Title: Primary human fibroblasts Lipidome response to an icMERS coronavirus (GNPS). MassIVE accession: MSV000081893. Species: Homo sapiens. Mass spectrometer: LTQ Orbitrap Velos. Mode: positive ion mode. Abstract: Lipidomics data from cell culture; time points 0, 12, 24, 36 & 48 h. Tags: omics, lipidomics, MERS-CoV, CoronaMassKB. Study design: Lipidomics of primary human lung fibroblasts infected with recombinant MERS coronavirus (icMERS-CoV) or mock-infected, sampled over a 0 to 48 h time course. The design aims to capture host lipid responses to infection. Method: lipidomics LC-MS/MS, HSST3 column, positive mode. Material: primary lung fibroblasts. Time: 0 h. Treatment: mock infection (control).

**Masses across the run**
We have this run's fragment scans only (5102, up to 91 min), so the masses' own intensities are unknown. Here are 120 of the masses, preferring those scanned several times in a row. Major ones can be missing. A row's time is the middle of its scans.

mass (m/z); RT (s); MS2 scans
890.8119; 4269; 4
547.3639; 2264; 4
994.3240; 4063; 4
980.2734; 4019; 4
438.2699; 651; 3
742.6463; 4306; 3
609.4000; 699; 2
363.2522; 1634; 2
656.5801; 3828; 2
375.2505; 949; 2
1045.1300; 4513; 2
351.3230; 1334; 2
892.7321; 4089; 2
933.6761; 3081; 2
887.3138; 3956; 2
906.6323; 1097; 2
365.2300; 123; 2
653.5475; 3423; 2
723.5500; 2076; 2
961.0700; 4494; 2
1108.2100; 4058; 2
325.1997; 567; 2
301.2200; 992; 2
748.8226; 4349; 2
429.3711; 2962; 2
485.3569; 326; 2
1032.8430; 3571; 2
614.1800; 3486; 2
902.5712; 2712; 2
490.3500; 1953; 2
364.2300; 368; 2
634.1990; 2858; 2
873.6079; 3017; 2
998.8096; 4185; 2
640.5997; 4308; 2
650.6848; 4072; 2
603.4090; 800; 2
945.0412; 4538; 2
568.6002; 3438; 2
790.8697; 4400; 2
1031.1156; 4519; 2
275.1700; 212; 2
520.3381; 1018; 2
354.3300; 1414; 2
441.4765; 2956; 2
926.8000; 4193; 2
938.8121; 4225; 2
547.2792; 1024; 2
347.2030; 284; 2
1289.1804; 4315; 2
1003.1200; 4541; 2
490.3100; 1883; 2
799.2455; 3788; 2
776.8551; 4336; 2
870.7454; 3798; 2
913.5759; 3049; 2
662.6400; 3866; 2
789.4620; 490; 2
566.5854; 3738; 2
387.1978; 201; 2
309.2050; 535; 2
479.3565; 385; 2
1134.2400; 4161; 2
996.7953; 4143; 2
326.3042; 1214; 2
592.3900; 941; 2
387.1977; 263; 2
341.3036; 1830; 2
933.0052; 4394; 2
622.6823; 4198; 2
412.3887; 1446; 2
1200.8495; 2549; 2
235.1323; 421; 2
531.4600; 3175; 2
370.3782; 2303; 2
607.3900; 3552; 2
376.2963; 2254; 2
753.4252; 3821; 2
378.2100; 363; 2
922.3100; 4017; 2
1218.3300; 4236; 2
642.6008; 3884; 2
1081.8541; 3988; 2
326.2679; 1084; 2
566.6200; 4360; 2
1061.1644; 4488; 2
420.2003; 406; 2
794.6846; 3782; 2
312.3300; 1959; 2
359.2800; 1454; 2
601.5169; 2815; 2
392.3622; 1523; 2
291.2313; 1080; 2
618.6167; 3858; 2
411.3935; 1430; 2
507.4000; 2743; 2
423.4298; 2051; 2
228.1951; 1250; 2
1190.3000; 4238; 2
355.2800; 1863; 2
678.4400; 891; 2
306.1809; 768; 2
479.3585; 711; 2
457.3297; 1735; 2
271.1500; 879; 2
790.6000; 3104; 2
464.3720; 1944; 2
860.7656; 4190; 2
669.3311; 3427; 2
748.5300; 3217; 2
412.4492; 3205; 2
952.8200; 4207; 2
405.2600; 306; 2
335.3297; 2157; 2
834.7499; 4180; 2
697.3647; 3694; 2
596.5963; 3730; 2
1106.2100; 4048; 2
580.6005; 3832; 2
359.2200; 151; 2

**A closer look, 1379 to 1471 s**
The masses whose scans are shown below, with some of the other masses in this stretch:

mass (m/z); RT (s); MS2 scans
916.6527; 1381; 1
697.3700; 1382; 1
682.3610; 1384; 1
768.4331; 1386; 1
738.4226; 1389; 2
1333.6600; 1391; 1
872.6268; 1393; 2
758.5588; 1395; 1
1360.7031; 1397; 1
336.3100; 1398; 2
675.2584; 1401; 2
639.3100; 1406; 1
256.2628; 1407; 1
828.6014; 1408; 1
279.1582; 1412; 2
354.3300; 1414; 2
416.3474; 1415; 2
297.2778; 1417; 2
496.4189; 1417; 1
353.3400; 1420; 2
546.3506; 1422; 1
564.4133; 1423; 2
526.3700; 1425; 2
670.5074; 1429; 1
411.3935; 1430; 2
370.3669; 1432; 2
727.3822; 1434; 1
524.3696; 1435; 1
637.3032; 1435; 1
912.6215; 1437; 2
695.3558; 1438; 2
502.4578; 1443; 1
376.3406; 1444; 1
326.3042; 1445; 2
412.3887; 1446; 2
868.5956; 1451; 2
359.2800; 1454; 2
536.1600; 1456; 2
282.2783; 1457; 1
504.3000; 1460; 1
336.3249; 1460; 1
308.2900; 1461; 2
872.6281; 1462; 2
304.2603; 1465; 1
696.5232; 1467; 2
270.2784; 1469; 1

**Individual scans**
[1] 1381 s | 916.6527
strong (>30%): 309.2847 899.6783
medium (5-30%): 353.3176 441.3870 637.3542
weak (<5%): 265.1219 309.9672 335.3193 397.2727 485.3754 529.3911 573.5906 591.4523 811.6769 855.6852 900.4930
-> Tentative composition C46H94NO16+. A better scan would help confirm this. Much of the strong signal is not assigned to this ion.

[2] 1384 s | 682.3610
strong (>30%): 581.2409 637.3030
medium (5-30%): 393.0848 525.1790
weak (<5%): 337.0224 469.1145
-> Mass differences fit C2H7N to 637.3030. Candidate ion formulas, none certain: C31H56NO15+, score 0.49.

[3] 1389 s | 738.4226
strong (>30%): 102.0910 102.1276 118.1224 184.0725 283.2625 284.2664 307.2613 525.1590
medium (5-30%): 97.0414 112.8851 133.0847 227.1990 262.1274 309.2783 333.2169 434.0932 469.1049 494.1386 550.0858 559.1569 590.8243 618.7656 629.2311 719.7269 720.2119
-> Low-mass fragments fit 118.1224 C6H16NO+, 102.1276 C6H16N+.

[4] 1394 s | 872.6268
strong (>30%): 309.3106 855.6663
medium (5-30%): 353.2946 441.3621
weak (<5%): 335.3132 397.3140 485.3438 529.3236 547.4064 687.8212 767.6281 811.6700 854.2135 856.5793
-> Composition C44H90NO15+; not identified further. A better scan would help confirm this. Much of the strong signal is not assigned to this ion.

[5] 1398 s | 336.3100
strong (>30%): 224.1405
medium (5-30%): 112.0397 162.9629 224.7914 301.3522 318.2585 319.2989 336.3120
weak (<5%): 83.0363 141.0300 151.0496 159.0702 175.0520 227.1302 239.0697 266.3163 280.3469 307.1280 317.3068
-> Composition C19H38N5+; not identified further. A better scan would help confirm this. Much of the strong signal is not assigned to this ion.

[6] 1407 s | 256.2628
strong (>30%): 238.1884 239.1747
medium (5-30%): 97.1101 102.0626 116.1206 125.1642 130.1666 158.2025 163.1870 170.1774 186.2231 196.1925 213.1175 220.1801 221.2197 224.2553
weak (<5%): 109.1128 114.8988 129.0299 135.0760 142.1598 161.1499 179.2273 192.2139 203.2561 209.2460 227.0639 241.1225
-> Tentative composition C16H34NO+. A better scan would help confirm this. Much of the strong signal is not assigned to this ion.

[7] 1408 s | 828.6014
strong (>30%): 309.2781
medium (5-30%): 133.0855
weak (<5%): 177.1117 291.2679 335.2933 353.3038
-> Assigned product ions: 309.2781 C20H37O2+, 133.0855 C6H13O3+. [M+NH4]+ of C42H82O14; a weak lead is CCCCCCCCC=CCCCCCCCC(=O)OCCOCCOCCOCCOCCOCCOCCOCCOCCOCCOCCOCCO or something close to it.
Candidates for C42H82O14 [M+NH4]+, with the chance of each: CCCCCCCCC=CCCCCCCCC(=O)OCCOCCOCCOCCOCCOCCOCCOCCOCCOCCOCCOCCO (35%) | CCCCCCCCC=CCCCCCCCC(=O)C(O)COCCOCCOCCOCCOCCOCCOCCOCCOCCOCCOCCO (5%) | not listed (60%)

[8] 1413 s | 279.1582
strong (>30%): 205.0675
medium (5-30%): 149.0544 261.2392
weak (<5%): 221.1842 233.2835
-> Composition C16H23O4+; not identified further. A better scan would help confirm this. Much of the strong signal is not assigned to this ion.

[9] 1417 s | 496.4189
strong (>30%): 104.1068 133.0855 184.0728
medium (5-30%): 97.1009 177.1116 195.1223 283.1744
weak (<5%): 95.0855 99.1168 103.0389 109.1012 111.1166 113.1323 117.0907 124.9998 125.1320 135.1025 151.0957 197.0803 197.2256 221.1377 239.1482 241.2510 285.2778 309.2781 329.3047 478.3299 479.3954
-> Low-mass fragments fit 104.1068 C5H14NO+, 97.1009 C7H13+.

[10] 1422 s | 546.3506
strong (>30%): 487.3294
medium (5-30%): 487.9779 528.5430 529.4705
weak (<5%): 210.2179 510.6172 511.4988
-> Composition C26H54NNaO7P+; not identified further. A better scan would help confirm this. Much of the strong signal is not assigned to this ion.

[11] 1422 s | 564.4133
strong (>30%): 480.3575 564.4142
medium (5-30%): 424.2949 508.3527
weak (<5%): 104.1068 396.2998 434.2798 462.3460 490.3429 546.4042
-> Mass differences fit C4H8 to 508.3527. Peaks explained: 508.3527 C31H46N3O3+, 480.3575 C30H46N3O2+. Tentative composition C35H54N3O3+.

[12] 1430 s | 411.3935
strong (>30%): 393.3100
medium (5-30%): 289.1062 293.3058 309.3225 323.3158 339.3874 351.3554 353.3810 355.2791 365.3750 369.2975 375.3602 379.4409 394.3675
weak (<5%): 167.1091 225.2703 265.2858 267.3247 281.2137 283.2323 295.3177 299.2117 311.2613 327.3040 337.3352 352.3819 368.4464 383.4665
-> Mass differences fit NH3 to 394.3675. Tentative composition C25H51N2O2+. This ion alone may not settle the call. Much of the strong signal is not assigned to this ion.

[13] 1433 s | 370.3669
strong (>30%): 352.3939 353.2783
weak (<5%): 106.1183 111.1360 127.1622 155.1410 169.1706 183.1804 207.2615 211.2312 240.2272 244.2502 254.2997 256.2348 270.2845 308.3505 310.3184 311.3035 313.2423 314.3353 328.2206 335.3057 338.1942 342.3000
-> Tentative composition C23H48NO2+. A better scan would help confirm this. Much of the strong signal is not assigned to this ion.

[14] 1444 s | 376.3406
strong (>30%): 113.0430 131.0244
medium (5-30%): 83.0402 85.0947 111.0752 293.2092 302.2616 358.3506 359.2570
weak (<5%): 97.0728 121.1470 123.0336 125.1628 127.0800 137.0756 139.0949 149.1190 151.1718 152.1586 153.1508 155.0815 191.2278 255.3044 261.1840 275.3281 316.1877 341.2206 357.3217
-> Tentative composition C21H46NO4+. A better scan would help confirm this. Much of the strong signal is not assigned to this ion.

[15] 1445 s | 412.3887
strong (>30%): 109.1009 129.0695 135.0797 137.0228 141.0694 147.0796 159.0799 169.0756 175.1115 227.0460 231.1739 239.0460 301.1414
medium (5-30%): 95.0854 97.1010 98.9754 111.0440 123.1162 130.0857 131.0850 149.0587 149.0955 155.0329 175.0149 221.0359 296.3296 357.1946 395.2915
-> Low-mass fragments fit 141.0694 C11H9+, 129.0695 C10H9+, 123.1162 C9H15+, 109.1009 C8H13+, 95.0854 C7H11+.

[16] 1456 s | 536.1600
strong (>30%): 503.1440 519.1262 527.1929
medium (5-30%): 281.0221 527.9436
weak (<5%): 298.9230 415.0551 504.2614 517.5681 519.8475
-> Likely siloxane background ion. A better scan would help confirm this.

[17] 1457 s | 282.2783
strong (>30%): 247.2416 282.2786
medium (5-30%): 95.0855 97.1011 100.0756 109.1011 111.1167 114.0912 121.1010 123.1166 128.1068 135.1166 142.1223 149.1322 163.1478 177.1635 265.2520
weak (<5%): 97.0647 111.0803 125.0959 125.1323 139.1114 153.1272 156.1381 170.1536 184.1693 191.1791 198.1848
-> Mass differences fit NH3 to 265.2520, H2O + NH3 to 247.2416. Peaks explained: 265.2520 C18H33O+, 247.2416 C18H31+, 135.1166 C10H15+, 114.0912 C6H12NO+, 111.1167 C8H15+, 97.1011 C7H13+. Tentatively the lipid FA 18:1 amide (C18H35NO, [M+H]+).

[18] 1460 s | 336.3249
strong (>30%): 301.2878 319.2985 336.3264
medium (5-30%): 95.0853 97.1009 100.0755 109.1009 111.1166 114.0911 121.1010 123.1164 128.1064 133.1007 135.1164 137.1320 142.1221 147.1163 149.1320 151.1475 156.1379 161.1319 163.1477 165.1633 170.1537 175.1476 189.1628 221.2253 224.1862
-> Mass differences fit NH3 to 319.2985, H2O + NH3 to 301.2878. Peaks explained: 319.2985 C22H39O+, 301.2878 C22H37+, 123.1164 C9H15+, 109.1009 C8H13+, 97.1009 C7H13+, 95.0853 C7H11+. Tentatively the lipid FA 22:2 amide (C22H41NO, [M+H]+).

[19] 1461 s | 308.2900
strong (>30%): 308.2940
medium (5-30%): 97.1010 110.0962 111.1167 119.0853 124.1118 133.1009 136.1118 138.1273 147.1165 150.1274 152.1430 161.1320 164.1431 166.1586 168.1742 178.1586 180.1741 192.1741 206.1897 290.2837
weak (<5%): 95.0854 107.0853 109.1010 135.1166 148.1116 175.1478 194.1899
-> Low-mass fragments fit 107.0853 C8H11+, 97.1010 C7H13+, 95.0854 C7H11+.

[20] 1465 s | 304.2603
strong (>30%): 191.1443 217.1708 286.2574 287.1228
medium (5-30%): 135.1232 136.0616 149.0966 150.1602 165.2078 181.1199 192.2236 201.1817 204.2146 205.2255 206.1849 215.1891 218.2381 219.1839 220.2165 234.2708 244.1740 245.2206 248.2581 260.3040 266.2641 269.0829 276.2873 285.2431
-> Composition C18H35NNaO+; not identified further. This ion alone may not settle the call.

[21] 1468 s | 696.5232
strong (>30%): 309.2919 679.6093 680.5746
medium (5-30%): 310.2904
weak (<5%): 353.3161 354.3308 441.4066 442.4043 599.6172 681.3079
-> Composition C36H74NO11+; not identified further. A better scan would help confirm this. Much of the strong signal is not assigned to this ion.

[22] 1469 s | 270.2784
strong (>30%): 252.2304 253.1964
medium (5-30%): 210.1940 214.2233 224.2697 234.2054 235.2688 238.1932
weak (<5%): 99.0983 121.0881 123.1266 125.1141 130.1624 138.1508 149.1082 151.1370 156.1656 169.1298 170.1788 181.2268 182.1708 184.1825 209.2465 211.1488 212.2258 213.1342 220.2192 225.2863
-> Composition C17H36NO+; not identified further. A better scan would help confirm this. Much of the strong signal is not assigned to this ion.

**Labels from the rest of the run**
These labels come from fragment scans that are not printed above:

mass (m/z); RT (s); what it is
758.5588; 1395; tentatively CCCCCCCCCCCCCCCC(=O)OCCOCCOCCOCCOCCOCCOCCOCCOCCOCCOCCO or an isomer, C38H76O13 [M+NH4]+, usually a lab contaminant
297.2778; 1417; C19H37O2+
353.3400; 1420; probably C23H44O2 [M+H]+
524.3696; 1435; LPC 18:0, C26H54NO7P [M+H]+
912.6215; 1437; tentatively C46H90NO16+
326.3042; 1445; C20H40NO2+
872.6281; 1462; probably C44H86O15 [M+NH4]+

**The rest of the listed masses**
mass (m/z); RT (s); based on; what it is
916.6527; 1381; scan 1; tentatively C46H94NO16+ (the spectrum may be mixed)
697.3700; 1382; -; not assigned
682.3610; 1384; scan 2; not assigned
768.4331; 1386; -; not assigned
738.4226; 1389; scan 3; not assigned
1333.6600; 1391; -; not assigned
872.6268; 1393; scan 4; probably C44H90NO15+ (the spectrum may be mixed)
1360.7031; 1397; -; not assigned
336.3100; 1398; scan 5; probably C19H38N5+ (the spectrum may be mixed)
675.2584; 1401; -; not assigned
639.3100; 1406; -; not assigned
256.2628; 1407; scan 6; tentatively C16H34NO+ (the spectrum may be mixed)
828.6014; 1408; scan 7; tentatively CCCCCCCCC=CCCCCCCCC(=O)OCCOCCOCCOCCOCCOCCOCCOCCOCCOCCOCCOCCO or an isomer, C42H82O14 [M+NH4]+, usually a lab contaminant
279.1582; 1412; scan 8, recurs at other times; probably C16H23O4+ (the spectrum may be mixed) (perhaps background, or a peak's tail)
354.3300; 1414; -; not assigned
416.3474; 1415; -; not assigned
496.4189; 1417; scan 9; not assigned
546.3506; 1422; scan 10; probably C26H54NNaO7P+ (the spectrum may be mixed)
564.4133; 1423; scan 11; tentatively C35H54N3O3+
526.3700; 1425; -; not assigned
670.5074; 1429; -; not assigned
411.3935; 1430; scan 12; tentatively C25H51N2O2+ (the spectrum may be mixed)
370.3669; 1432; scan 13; tentatively C23H48NO2+ (the spectrum may be mixed)
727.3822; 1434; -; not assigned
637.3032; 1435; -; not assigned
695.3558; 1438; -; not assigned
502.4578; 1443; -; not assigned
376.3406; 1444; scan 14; tentatively C21H46NO4+ (the spectrum may be mixed)
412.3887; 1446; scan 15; not assigned
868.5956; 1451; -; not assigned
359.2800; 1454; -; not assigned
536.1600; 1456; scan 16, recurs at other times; probably a siloxane background ion (perhaps background, or a peak's tail)
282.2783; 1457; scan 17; tentatively FA 18:1 amide, C18H35NO [M+H]+, usually a lab contaminant
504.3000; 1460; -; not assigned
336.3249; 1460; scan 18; tentatively FA 22:2 amide, C22H41NO [M+H]+, usually a lab contaminant
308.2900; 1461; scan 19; not assigned
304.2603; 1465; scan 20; probably C18H35NNaO+
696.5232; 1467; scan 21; probably C36H74NO11+ (the spectrum may be mixed)
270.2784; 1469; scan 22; probably C17H36NO+ (the spectrum may be mixed)